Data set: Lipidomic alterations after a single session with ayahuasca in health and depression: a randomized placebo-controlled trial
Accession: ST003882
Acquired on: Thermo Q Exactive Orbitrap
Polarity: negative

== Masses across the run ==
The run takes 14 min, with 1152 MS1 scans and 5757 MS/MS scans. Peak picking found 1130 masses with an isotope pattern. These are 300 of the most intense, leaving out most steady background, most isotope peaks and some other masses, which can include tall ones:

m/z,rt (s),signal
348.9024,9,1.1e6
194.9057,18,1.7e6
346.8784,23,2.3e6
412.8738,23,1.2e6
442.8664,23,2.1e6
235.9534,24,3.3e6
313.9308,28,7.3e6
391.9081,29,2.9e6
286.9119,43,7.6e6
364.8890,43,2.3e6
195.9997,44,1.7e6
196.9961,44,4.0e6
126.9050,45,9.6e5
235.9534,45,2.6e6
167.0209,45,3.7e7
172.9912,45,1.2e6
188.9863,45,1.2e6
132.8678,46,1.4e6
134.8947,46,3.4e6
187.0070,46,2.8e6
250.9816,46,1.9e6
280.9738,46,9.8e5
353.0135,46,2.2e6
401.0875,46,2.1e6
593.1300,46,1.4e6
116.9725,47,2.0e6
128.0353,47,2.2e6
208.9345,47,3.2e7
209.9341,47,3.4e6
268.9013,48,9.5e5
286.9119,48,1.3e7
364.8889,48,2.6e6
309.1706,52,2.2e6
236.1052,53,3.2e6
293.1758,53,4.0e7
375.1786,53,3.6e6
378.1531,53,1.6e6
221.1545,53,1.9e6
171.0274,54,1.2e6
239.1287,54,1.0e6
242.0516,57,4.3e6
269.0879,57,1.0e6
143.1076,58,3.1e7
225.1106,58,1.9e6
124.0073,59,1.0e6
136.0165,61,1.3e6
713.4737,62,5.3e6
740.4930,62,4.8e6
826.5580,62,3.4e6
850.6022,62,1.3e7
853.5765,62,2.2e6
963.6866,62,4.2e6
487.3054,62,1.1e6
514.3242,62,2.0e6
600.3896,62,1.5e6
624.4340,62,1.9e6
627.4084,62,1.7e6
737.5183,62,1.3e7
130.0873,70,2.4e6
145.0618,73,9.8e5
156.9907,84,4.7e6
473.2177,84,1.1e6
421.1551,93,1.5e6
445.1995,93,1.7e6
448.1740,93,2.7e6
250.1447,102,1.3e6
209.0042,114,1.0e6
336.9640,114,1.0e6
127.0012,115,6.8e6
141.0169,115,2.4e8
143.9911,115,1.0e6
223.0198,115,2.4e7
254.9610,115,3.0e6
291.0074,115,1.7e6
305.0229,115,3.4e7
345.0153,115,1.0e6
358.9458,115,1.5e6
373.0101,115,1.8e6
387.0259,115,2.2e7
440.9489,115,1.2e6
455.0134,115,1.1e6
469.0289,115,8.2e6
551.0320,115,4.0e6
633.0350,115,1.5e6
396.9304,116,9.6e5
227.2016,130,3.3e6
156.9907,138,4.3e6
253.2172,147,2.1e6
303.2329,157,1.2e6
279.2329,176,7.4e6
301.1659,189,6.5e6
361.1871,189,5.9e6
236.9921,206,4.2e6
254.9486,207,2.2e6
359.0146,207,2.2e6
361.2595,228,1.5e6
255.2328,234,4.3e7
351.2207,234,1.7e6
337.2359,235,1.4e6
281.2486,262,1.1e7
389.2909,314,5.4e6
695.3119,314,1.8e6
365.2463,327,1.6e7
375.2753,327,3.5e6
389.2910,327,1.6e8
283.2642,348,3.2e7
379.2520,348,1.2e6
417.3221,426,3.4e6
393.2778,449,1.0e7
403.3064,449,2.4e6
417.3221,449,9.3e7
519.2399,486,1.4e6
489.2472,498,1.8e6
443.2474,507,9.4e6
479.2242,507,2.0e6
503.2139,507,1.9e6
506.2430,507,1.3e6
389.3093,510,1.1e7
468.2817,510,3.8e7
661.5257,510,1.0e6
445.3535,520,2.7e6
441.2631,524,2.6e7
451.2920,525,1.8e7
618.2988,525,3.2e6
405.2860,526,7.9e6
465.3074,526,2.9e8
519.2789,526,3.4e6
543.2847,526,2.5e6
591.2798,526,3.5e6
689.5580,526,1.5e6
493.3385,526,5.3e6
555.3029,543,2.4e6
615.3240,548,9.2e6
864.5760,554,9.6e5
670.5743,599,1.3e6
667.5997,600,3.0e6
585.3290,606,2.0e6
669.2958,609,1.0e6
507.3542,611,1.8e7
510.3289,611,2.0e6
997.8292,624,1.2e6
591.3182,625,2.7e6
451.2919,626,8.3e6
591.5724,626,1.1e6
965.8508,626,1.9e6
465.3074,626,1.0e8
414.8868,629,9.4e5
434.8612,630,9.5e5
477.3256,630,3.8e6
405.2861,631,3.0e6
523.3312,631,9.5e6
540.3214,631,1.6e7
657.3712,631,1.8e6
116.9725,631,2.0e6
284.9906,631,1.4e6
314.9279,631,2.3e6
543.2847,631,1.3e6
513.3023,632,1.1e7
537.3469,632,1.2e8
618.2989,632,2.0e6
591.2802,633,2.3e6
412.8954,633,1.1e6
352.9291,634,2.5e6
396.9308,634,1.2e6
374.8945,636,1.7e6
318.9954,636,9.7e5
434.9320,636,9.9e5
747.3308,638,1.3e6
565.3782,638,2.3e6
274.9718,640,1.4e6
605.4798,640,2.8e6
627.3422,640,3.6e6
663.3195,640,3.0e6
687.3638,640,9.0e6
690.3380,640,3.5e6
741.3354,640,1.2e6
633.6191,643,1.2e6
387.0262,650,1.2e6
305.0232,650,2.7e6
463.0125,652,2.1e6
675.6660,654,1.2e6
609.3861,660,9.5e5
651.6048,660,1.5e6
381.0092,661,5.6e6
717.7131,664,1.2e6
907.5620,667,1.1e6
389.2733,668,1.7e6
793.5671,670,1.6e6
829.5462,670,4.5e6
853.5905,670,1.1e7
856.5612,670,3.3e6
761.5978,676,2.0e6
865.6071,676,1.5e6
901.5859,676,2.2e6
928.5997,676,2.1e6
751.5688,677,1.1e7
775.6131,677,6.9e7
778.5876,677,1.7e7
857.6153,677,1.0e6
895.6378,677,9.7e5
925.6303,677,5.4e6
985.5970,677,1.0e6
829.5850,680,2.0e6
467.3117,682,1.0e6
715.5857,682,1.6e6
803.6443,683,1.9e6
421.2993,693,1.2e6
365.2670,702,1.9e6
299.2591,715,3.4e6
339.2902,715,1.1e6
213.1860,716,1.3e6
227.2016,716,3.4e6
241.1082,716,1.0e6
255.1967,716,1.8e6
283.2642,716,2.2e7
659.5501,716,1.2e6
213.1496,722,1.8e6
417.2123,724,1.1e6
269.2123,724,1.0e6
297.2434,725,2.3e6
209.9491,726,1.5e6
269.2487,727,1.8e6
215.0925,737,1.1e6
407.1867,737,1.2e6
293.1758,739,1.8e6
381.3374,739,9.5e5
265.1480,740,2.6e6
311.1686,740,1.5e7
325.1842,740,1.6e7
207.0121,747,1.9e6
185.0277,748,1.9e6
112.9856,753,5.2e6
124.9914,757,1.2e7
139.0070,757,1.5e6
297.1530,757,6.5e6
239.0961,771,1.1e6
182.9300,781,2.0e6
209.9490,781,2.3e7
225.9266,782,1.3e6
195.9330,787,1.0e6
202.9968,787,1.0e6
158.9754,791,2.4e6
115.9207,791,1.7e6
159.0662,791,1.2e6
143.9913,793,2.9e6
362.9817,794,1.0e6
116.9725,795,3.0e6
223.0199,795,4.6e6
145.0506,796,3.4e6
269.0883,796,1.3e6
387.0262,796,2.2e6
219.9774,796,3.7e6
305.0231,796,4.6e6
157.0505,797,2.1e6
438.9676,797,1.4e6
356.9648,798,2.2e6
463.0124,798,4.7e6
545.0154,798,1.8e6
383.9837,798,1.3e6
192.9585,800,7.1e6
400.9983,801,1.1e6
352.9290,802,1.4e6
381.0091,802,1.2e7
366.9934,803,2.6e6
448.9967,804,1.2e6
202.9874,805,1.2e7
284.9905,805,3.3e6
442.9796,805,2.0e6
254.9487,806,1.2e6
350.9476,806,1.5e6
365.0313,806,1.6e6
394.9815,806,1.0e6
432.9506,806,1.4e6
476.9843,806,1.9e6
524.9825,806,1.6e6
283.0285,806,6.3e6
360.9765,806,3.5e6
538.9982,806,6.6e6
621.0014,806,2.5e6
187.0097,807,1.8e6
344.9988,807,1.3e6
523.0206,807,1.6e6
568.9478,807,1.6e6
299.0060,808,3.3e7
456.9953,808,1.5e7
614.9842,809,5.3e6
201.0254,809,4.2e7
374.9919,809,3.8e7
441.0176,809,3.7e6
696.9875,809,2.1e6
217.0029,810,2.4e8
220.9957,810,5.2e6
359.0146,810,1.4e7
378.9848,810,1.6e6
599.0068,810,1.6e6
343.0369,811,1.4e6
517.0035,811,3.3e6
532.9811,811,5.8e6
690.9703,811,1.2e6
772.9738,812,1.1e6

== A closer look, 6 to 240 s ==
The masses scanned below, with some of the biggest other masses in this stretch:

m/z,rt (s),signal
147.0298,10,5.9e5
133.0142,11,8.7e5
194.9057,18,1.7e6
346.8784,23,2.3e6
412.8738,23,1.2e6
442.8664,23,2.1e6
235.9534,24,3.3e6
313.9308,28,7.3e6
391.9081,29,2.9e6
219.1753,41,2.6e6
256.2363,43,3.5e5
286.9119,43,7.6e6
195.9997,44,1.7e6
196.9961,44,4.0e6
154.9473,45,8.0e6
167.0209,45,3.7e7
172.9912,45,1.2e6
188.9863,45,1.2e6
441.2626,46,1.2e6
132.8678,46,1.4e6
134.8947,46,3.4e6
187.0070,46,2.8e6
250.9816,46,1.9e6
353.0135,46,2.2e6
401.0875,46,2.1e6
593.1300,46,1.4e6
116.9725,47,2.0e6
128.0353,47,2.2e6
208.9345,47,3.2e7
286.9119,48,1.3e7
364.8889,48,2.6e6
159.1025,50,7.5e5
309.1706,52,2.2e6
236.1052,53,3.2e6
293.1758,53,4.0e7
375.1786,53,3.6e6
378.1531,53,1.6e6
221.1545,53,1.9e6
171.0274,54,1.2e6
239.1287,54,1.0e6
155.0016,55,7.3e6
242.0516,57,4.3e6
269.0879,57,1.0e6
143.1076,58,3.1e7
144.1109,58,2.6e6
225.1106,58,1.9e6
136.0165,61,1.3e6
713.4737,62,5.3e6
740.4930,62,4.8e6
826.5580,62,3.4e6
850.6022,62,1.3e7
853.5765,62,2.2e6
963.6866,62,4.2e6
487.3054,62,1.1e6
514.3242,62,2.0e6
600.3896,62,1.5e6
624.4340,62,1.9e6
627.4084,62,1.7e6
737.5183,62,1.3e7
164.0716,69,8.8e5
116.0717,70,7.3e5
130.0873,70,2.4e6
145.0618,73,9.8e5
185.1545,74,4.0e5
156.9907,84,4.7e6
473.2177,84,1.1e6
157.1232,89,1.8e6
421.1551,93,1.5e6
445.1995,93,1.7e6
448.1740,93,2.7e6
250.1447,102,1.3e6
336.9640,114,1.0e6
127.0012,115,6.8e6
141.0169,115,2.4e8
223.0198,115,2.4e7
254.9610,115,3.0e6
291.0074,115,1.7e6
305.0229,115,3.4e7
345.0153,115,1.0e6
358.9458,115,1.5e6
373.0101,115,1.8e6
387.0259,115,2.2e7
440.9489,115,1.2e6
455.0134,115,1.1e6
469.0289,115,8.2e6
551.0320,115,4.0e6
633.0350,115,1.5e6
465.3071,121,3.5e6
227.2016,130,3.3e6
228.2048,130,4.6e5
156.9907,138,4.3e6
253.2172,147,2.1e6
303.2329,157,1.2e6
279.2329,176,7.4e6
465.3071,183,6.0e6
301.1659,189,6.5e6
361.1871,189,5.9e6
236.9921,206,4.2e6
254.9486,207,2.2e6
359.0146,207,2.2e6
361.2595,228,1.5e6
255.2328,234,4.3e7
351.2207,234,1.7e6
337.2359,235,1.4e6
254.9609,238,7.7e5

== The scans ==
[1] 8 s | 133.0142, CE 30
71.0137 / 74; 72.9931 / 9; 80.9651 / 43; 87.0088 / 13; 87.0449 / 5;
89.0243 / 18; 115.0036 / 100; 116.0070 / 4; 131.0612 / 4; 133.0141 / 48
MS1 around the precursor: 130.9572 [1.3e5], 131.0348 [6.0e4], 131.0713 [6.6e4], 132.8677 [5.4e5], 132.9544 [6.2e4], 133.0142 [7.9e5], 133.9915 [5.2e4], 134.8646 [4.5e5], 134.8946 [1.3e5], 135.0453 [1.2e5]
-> Ion formula C4H5O5-; adduct and structure open.
Fragment ions:
133.0141 C4H5O5- (precursor)
115.0036 C4H3O4- (H2O lost)
89.0243 C3H5O3- (CO2 lost)
87.0088 C3H3O3- (CH2O2 lost)
72.9931 C2HO3- (C2H4O2 lost)
71.0137 C3H3O2- (CH2O3 lost)

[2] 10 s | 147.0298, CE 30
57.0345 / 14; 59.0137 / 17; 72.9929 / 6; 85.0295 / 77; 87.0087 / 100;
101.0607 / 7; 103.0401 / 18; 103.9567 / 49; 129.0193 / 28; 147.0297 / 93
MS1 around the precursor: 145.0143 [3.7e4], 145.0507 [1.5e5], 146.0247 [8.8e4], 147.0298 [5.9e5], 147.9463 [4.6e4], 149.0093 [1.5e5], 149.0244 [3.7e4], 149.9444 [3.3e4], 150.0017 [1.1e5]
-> Ion formula C5H7O5-; adduct and structure open. Class: Fatty Acyls.
Fragment ions:
147.0297 C5H7O5- (precursor)
129.0193 C5H5O4- (H2O lost)
103.0401 C4H7O3- (CO2 lost)
87.0087 C3H3O3- (C2H4O2 lost)
85.0295 C4H5O2- (CH2O3 lost)
72.9929 C2HO3- (C3H6O2 lost)
59.0137 C2H3O2- (C3H4O3 lost)
57.0345 C3H5O- (C2H2O4 lost)

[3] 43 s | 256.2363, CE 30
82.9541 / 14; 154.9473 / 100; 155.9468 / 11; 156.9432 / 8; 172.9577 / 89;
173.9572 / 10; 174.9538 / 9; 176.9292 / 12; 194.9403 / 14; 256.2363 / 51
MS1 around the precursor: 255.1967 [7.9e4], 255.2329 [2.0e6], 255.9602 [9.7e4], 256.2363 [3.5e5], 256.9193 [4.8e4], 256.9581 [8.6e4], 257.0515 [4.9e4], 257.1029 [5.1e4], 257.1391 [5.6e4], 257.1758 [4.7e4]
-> Reads as inorganic or metal-containing ion.

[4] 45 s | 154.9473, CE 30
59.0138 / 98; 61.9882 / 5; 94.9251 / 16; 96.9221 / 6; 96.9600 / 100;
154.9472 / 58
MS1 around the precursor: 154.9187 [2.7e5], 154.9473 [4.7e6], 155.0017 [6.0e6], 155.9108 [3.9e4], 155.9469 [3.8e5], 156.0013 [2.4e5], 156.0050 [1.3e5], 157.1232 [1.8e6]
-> Not annotated. The spectrum may be mixed.

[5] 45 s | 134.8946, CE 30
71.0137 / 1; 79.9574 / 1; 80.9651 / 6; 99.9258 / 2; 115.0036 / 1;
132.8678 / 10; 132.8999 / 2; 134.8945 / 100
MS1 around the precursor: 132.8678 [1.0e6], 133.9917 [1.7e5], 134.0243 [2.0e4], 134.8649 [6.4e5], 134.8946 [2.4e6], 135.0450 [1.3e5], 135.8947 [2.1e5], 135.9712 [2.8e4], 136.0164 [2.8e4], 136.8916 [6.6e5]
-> Reads as inorganic or metal-containing ion.

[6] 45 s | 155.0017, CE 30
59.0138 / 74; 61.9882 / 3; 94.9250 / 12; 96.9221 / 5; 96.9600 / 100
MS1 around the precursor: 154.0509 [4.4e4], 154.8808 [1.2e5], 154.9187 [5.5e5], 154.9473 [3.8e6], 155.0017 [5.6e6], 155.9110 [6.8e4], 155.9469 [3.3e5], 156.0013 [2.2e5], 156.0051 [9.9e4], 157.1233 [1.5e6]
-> Candidate ion formulas, none certain: C3H7O5S- 0.87. Top candidate: [M-H]- of C3H8O5S. Assuming C3H7O5S-: fragments: 96.9600 HO4S-, 59.0138 C2H3O2-.

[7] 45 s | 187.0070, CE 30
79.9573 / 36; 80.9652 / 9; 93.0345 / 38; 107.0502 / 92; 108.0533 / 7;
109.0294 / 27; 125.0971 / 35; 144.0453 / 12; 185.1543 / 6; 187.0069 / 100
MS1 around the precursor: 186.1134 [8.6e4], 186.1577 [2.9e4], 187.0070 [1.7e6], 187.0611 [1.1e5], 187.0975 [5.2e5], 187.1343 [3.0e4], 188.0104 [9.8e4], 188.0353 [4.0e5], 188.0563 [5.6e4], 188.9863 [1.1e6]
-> C7H7O4S-; most likely C7H8O4S as [M-H]-. No structure assigned.
Fragment ions:
187.0069 C7H7O4S- (precursor)
109.0294 C6H5O2- (CH2O2S lost)
107.0502 C7H7O- (SO3 lost)
93.0345 C6H5O- (CH2O3S lost)
80.9652 HO3S- (C7H6O lost)
Structure candidates for C7H8O4S [M-H]-, most likely first:
0.23 p-Cresol sulfate, Cc1ccc(OS(=O)(=O)O)cc1
0.07 o-cresol sulfate, Cc1ccccc1OS(=O)(=O)O
0.03 (3-methylphenyl) hydrogen sulfate, Cc1cccc(OS(=O)(=O)O)c1
0.67 none of these

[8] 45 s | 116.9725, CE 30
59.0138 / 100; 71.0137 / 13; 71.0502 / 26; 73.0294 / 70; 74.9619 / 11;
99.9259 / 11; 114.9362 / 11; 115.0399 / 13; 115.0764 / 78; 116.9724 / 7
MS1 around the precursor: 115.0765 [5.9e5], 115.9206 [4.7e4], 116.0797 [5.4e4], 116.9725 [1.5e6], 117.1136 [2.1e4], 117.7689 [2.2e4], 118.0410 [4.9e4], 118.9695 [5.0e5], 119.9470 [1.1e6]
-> Precursor loses C2H2O to 74.9619.

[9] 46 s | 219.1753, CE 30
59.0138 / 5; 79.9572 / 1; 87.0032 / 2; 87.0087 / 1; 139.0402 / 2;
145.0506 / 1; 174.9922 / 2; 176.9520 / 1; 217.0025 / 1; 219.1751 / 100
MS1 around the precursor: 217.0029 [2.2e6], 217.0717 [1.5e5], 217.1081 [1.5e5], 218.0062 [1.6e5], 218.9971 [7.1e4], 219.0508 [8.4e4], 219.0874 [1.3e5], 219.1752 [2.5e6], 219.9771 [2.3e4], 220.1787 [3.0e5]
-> Best ion formula, uncertain: C15H23O-.

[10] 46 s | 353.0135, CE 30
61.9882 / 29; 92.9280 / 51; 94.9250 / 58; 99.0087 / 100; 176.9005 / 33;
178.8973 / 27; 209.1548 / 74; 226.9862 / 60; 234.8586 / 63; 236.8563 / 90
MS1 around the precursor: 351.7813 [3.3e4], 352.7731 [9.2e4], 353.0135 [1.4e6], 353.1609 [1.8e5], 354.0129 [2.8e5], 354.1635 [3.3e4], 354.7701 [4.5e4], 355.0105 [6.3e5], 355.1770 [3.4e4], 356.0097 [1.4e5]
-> Reads as inorganic or metal-containing ion. This scan alone may not settle the call.

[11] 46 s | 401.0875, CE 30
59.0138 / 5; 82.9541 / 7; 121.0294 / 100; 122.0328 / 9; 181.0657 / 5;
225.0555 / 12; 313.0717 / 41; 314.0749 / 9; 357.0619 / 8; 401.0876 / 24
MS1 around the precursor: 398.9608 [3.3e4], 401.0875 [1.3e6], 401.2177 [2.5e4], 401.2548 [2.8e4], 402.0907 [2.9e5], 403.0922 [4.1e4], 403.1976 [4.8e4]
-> Best ion formula, uncertain: C20H17O9-.
Fragment ions:
401.0876 C20H17O9- (precursor)
357.0619 C18H13O8- (C2H4O lost)
313.0717 C17H13O6- (C3H4O3 lost)
225.0555 C14H9O3- (C6H8O6 lost)
181.0657 C13H9O-
121.0294 C7H5O2-
59.0138 C2H3O2-
Structure candidates for C20H18O9 [M-H]-, most likely first:
0.34 O=C(O)c1ccc(C(=O)OCCOC(=O)c2ccc(C(=O)OCCO)cc2)cc1
0.08 O=C(O)c1ccc(C(=O)OCCOCCOC(=O)c2ccc(C(=O)O)cc2)cc1
0.58 none of these

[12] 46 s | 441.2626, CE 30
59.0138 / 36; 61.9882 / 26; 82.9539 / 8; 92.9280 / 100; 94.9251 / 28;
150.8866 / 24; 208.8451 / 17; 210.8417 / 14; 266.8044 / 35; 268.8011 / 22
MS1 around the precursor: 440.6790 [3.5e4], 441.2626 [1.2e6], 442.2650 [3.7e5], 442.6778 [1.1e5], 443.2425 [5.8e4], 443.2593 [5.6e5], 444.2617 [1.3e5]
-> Small ions: 59.0138 C2H3O2-.

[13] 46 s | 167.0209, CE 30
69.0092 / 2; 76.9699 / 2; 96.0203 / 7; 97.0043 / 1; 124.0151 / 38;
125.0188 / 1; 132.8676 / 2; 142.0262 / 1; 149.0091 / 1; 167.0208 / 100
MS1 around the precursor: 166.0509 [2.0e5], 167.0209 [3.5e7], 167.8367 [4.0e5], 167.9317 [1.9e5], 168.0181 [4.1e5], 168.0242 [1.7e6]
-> Putatively Uric acid (C5H4N4O3, [M-H]-): O=c1[nH]c(=O)c2[nH]c(=O)[nH]c2[nH]1. Belongs to Organoheterocyclic compounds / Imidazopyrimidines.
Fragment ions:
167.0208 C5H3N4O3- (precursor)
124.0151 C4H2N3O2- (HNCO lost)
97.0043 C3HN2O2- (C2H2N2O lost)
96.0203 C3H2N3O- (C2HNO2 lost)
69.0092 C2HN2O- (C3H2N2O2 lost)

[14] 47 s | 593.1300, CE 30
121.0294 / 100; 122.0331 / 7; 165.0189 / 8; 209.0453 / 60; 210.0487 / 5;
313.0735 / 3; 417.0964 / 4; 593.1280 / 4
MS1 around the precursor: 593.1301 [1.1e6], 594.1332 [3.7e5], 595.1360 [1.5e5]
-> C30H25O13-; most likely C30H26O13 as [M-H]-. No structure assigned.
Fragment ions:
593.1280 C30H25O13- (precursor)
417.0964 C24H17O7- (C6H8O6 lost)
209.0453 C10H9O5-
165.0189 C8H5O4-
121.0294 C7H5O2-
Structure candidates for C30H26O13 [M-H]-, most likely first:
0.29 O=C(O)c1ccc(C(=O)OCCOC(=O)c2ccc(C(=O)OCCOC(=O)c3ccc(C(=O)OCCO)cc3)cc2)cc1
0.71 none of these

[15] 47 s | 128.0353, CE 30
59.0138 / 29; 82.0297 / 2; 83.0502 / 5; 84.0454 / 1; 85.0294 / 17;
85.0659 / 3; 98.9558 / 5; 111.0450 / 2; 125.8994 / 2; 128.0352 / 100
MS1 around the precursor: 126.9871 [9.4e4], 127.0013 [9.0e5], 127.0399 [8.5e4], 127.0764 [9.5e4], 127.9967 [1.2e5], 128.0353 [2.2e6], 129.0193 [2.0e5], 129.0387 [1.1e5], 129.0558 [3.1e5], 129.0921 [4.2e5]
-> Ion formula C5H6NO3-; adduct and structure open.
Fragment ions:
128.0352 C5H6NO3- (precursor)
85.0294 C4H5O2- (HNCO lost)
84.0454 C4H6NO- (CO2 lost)
82.0297 C4H4NO- (CH2O2 lost)
59.0138 C2H3O2- (C3H3NO lost)

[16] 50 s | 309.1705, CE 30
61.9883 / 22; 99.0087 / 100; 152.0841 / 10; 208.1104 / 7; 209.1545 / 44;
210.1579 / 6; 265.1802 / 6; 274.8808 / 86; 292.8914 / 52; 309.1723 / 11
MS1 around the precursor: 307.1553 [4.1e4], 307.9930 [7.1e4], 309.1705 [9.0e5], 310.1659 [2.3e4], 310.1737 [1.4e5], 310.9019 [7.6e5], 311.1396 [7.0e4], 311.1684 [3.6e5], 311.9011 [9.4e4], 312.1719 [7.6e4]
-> Ion formula C17H25O5-; adduct and structure open.

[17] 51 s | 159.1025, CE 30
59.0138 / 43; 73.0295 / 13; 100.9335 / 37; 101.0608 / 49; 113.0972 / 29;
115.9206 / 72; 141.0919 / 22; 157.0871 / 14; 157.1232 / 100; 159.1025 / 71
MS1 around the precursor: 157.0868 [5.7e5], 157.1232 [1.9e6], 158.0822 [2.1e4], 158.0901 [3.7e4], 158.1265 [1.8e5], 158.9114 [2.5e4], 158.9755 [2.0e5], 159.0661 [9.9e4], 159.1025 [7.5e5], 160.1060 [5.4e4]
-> Best ion formula, uncertain: C8H15O3-.

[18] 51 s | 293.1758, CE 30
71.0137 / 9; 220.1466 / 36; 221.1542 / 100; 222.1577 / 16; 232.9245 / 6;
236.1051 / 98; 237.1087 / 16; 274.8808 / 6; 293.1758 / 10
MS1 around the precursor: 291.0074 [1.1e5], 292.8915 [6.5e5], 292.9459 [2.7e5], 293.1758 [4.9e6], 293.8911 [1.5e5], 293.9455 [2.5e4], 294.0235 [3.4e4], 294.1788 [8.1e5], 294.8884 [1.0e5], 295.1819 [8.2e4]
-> Ion formula C17H25O4-; adduct and structure open.
Fragment ions:
293.1758 C17H25O4- (precursor)
236.1051 C13H16O4-•
221.1542 C14H21O2- (C3H4O2 lost)
220.1466 C14H20O2-•
71.0137 C3H3O2-

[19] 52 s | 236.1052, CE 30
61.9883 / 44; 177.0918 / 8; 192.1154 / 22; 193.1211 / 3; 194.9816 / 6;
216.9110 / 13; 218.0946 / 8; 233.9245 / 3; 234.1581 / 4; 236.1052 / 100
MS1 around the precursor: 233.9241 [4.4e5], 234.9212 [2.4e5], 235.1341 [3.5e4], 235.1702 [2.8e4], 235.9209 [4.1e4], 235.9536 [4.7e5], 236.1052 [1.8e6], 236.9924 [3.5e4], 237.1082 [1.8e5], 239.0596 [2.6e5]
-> Comes out with scan 18, whose fragments include this mass, so it may be a piece formed before the scan. Without that clue: Precursor loses H2O to 218.0946, CO2 to 192.1154.

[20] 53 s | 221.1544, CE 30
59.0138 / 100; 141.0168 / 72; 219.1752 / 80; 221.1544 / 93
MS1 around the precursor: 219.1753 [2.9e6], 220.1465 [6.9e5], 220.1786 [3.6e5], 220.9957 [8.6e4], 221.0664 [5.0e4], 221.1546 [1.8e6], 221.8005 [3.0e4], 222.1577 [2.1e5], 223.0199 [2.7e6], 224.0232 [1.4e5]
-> Appears at about the same time as scan 18, whose fragments include this mass, so it may be a piece formed before the scan. Going by this scan only: Best ion formula, uncertain: C14H21O2-. Possibly formed in the source.

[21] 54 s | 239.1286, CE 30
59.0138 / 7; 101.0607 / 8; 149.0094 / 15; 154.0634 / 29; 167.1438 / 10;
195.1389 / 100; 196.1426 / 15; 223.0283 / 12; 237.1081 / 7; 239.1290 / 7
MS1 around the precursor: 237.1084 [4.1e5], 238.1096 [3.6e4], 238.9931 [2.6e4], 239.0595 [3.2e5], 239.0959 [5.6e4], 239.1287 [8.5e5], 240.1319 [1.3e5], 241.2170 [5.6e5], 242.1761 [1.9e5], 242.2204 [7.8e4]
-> C13H19O4-; most likely C13H20O4 as [M-H]-. No structure assigned.
Fragment ions:
239.1290 C13H19O4- (precursor)
195.1389 C12H19O2- (CO2 lost)
167.1438 C11H19O- (C2O3 lost)
154.0634 C8H10O3-•
101.0607 C5H9O2- (C8H10O2 lost)
59.0138 C2H3O2- (C11H16O2 lost)
Structure candidates for C13H20O4 [M-H]-, most likely first:
0.07 CC(C)CC(=O)C1=C(O)C(CC(C)C)OC1=O
0.07 CC(C)(C)C(=O)C1(O)OC(=O)C=C1C(C)(C)C (in silico)
0.86 none of these

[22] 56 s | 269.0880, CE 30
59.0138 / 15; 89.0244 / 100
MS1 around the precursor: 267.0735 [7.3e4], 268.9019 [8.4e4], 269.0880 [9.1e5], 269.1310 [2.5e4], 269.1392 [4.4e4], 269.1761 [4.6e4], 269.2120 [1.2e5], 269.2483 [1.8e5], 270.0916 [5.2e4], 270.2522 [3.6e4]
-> Ion formula C9H17O9-; adduct and structure open.
Fragment ions:
89.0244 C3H5O3- (C6H12O6 lost)
59.0138 C2H3O2-

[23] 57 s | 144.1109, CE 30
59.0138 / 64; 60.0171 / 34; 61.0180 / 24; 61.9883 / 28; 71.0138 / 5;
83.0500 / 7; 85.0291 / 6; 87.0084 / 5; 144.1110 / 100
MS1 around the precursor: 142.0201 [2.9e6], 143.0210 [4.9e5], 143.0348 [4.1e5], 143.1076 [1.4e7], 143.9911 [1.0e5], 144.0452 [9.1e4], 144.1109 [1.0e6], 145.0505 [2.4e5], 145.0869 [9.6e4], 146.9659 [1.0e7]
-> Best ion formula, uncertain: C8H15O2-. What was isolated is the M+1 isotope of that ion.

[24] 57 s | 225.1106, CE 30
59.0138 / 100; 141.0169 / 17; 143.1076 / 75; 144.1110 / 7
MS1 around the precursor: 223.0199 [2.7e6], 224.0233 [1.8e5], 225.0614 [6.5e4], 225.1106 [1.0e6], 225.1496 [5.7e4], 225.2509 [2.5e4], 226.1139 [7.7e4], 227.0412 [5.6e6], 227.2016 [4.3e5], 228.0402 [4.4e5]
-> Best ion formula, uncertain: C10H18NaO4-. This ion alone may not settle the call.
Fragment ions:
143.1076 C8H15O2- (C2H3NaO2 lost)
141.0169 C4H6NaO4- (C6H12 lost)
59.0138 C2H3O2- (C8H15NaO2 lost)

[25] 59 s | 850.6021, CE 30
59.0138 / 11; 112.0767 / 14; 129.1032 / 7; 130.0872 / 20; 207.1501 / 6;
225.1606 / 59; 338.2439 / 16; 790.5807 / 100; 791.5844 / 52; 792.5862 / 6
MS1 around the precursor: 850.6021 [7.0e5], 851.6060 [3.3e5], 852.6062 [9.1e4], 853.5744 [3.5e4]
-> Precursor loses C2H4O2 to 790.5807. Small ions: 130.0872 C6H12NO2-, 129.1032 C6H13N2O-, 112.0767 C6H10NO-, 59.0138 C2H3O2-.

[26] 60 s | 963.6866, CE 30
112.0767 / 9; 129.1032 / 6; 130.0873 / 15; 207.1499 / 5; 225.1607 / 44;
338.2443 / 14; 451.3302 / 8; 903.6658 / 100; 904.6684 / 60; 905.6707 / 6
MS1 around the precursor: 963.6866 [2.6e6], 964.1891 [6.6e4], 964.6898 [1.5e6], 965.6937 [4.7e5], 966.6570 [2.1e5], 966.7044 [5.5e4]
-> Precursor loses C2H4O2 to 903.6658. Small ions: 130.0873 C6H12NO2-, 129.1032 C6H13N2O-, 112.0767 C6H10NO-.

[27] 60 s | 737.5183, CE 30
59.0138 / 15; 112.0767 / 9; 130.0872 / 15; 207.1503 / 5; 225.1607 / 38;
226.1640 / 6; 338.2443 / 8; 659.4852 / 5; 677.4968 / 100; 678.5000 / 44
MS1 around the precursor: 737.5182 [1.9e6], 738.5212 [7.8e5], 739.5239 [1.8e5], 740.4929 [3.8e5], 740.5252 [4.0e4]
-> Precursor loses C2H4O2 to 677.4968. Small ions: 130.0872 C6H12NO2-, 112.0767 C6H10NO-, 59.0138 C2H3O2-.

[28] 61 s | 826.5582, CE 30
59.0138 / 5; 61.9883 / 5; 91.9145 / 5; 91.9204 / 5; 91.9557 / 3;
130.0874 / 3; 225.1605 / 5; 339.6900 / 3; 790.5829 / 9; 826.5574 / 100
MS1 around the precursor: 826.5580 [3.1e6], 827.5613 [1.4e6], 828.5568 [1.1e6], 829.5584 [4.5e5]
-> Precursor loses HCl to 790.5829. Small ions: 130.0874 C6H12NO2-, 59.0138 C2H3O2-.

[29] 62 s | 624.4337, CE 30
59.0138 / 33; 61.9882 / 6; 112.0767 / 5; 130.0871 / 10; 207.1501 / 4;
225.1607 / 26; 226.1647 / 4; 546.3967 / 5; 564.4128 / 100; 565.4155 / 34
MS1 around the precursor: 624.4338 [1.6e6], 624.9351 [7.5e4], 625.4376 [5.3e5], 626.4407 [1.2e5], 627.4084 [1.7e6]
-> Precursor loses C2H4O2 to 564.4128. Small ions: 130.0871 C6H12NO2-, 112.0767 C6H10NO-, 59.0138 C2H3O2-.

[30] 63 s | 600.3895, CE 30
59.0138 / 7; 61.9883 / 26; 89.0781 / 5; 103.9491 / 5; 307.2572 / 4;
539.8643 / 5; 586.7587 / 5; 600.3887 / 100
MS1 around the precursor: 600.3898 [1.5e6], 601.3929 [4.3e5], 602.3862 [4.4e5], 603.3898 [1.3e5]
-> Candidate ion formulas, none certain: C35H54NO7- 0.12. Small ions: 59.0138 C2H3O2-.

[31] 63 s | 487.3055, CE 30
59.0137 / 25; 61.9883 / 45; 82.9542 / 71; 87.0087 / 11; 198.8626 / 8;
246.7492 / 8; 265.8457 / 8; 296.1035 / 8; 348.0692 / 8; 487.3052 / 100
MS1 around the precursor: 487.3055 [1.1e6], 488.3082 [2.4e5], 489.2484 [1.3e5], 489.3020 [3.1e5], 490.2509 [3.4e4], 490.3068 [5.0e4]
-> Small ions: 87.0087 C3H3O3-, 59.0137 C2H3O2-.

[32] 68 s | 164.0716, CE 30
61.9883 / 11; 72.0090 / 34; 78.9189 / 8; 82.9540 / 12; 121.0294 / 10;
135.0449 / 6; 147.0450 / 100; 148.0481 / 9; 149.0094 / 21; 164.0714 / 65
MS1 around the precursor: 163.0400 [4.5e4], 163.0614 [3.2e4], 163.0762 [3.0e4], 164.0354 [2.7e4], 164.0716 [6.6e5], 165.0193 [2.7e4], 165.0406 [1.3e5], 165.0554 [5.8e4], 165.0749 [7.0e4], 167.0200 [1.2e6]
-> Ion formula C9H10NO2-; adduct and structure open. Class: Carboxylic acids and derivatives.
Fragment ions:
164.0714 C9H10NO2- (precursor)
147.0450 C9H7O2- (NH3 lost)
135.0449 C8H7O2- (CH3N lost)
121.0294 C7H5O2- (C2H5N lost)
72.0090 C2H2NO2- (C7H8 lost)

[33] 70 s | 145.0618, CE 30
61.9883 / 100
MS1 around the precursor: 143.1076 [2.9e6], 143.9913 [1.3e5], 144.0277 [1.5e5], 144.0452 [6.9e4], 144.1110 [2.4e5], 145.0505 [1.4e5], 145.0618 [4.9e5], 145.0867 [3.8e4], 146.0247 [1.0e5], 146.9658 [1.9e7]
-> Ion formula C5H9N2O3-; adduct and structure open.

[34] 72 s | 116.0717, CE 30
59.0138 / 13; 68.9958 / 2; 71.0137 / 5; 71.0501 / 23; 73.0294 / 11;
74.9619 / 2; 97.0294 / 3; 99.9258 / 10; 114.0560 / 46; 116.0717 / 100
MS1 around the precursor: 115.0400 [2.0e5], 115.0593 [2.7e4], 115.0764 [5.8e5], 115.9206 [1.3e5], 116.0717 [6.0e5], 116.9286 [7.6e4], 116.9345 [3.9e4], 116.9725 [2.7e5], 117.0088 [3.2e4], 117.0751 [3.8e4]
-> C5H10NO2-; most likely C5H11NO2 as [M-H]-. No structure assigned.

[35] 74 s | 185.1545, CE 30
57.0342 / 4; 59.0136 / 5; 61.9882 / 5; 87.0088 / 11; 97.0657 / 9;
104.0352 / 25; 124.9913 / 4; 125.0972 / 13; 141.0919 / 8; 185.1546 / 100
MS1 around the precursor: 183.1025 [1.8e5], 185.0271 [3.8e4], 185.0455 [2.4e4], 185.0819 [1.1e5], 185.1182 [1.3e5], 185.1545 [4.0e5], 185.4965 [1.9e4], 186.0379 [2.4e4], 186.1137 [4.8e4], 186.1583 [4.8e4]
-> Ion formula C11H21O2-; adduct and structure open.
Fragment ions:
185.1546 C11H21O2- (precursor)
141.0919 C8H13O2- (C3H8 lost)
125.0972 C8H13O- (C3H8O lost)
97.0657 C6H9O- (C5H12O lost)
59.0136 C2H3O2- (C9H18 lost)
57.0342 C3H5O- (C8H16O lost)

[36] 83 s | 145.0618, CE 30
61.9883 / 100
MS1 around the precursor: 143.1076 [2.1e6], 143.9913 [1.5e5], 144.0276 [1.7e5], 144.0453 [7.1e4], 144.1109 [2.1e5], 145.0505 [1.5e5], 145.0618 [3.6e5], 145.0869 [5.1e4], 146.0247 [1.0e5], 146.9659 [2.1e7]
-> Ion formula C5H9N2O3-; adduct and structure open.

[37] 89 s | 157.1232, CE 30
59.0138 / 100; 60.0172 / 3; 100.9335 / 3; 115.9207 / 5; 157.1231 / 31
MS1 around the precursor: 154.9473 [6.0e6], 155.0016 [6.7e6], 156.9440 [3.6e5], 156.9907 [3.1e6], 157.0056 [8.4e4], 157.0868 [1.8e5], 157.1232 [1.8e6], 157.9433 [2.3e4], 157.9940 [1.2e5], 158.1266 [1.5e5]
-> Tentatively Heptyl acetate, CCCCCCCOC(C)=O (C9H18O2, [M-H]-). Class: Carboxylic acids and derivatives. The spectrum may be mixed.
Fragment ions:
157.1231 C9H17O2- (precursor)
59.0138 C2H3O2- (C7H14 lost)
Structure candidates for C9H18O2 [M-H]-, most likely first:
0.66 Heptyl acetate, CCCCCCCOC(C)=O
0.34 none of these

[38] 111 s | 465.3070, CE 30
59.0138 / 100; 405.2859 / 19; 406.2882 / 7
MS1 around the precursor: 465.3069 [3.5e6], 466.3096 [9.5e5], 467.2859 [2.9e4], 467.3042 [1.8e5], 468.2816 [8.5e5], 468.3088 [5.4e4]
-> Level 4: C23H45O9-.
Fragment ions:
405.2859 C21H41O7- (C2H4O2 lost)
59.0138 C2H3O2-

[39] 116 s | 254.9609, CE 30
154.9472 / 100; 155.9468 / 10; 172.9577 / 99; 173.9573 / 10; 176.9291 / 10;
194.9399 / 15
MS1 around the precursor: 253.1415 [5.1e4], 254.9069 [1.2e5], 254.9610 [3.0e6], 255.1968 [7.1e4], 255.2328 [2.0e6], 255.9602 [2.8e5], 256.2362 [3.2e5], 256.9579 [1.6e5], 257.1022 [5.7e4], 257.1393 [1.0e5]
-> Reads as inorganic or metal-containing ion.

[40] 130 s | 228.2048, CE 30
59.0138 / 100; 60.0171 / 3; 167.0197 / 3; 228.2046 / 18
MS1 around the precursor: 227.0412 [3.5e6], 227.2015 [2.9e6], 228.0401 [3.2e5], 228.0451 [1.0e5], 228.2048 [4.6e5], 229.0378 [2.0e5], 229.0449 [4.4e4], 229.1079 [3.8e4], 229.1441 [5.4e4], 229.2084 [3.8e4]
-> C14H27O2-; most likely C14H28O2 as [M-H]-. No structure assigned. What was isolated is the M+1 isotope of that ion.

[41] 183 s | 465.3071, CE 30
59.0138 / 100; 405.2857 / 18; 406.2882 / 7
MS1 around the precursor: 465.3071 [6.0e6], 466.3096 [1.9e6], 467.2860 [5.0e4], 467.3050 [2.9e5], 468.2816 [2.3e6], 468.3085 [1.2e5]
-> Precursor ion composition C23H45O9-; no structure assigned.
Fragment ions:
405.2857 C21H41O7- (C2H4O2 lost)
59.0138 C2H3O2-

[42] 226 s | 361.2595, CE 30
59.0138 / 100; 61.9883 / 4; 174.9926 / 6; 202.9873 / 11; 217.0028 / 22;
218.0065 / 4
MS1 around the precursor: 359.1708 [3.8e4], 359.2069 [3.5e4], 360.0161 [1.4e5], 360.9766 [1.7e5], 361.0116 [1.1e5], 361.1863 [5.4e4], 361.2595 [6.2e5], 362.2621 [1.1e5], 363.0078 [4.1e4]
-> Ion formula C19H37O6-; adduct and structure open.
Fragment ions:
59.0138 C2H3O2-

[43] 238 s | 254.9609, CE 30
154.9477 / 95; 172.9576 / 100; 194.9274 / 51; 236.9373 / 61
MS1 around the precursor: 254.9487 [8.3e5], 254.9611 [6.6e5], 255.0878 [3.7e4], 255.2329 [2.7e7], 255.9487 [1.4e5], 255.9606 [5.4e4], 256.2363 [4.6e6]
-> Reads as inorganic or metal-containing ion. The spectrum may be mixed.

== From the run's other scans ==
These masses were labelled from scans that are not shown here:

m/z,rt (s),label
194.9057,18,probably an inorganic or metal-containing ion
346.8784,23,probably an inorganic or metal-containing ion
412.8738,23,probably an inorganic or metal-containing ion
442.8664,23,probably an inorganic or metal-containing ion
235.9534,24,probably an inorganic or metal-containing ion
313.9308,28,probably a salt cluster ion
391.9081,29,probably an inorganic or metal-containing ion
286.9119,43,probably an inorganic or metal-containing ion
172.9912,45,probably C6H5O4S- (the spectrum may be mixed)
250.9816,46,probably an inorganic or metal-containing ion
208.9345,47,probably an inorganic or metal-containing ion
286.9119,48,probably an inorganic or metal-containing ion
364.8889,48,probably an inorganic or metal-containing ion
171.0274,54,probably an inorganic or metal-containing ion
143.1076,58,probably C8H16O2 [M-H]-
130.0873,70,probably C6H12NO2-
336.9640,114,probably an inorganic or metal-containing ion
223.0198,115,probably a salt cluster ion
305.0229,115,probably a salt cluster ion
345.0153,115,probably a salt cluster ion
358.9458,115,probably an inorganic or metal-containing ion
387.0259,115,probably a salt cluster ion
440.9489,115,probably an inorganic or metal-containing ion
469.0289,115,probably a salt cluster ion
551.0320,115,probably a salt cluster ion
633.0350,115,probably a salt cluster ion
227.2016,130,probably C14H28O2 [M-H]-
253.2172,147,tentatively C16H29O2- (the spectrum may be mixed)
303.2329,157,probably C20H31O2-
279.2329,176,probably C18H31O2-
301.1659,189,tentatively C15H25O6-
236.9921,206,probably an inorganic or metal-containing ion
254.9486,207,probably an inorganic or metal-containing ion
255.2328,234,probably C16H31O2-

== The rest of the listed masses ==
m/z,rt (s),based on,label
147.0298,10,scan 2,C5H7O5-
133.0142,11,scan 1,C4H5O5-
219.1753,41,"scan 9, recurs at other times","tentatively C15H23O- (perhaps background, or a peak's tail)"
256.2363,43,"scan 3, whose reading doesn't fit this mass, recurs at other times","not assigned (perhaps background, or a peak's tail)"
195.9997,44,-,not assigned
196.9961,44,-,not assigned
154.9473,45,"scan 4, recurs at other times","not assigned (perhaps background, or a peak's tail)"
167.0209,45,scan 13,"putatively Uric acid, C5H4N4O3 [M-H]-"
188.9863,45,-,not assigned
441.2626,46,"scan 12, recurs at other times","not assigned (perhaps background, or a peak's tail)"
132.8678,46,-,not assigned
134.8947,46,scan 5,probably an inorganic or metal-containing ion
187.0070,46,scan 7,probably C7H8O4S [M-H]-
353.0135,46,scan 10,probably an inorganic or metal-containing ion
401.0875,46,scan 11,tentatively C20H17O9-
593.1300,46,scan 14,probably C30H26O13 [M-H]-
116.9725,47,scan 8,not assigned
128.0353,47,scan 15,C5H6NO3-
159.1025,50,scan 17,tentatively C8H15O3-
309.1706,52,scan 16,probably C17H25O5-
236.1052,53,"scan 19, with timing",probably an in-source fragment of the molecule that gives 293.1758 (C17H25O4-)
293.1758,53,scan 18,C17H25O4-
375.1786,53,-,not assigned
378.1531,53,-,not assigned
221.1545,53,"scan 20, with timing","C14H21O2-, probably an in-source fragment of the molecule that gives 293.1758 (C17H25O4-)"
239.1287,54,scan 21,probably C13H20O4 [M-H]-
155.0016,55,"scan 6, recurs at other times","not assigned (perhaps background, or a peak's tail)"
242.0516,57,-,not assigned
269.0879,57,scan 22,C9H17O9-
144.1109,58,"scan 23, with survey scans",probably an isotope peak of 143.1076
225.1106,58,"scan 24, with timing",probably [M-H+CH3COONa]- of the molecule that gives 143.1076 (C8H16O2)
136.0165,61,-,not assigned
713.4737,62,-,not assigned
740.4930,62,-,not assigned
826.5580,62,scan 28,not assigned
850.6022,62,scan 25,not assigned
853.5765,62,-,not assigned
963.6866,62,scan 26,not assigned
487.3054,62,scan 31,not assigned
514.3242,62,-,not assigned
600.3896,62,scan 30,not assigned
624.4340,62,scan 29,not assigned
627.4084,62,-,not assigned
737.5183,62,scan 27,not assigned
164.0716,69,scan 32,C9H10NO2-
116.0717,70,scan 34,probably C5H11NO2 [M-H]-
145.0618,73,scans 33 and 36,C5H9N2O3-
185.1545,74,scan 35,C11H21O2-
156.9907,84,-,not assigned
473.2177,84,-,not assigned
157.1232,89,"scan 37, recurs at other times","tentatively Heptyl acetate, C9H18O2 [M-H]- (the spectrum may be mixed) (perhaps background, or a peak's tail)"
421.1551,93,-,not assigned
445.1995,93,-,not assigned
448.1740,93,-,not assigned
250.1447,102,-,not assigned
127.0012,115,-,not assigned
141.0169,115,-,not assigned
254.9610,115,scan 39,probably an inorganic or metal-containing ion
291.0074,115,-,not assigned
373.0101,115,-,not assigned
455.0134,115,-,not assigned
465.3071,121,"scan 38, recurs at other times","C23H45O9- (perhaps background, or a peak's tail)"
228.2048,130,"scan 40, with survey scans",probably an isotope peak of 227.2016
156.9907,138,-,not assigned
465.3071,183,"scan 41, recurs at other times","C23H45O9- (perhaps background, or a peak's tail)"
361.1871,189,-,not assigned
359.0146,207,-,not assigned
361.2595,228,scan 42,C19H37O6-
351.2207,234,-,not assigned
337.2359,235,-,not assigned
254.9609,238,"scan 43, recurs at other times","probably an inorganic or metal-containing ion (perhaps background, or a peak's tail)"

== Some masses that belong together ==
- At 58 s, 2 masses probably come from one molecule, C8H16O2: 143.1076 [M-H]- and 225.1106 [M-H+CH3COONa]-.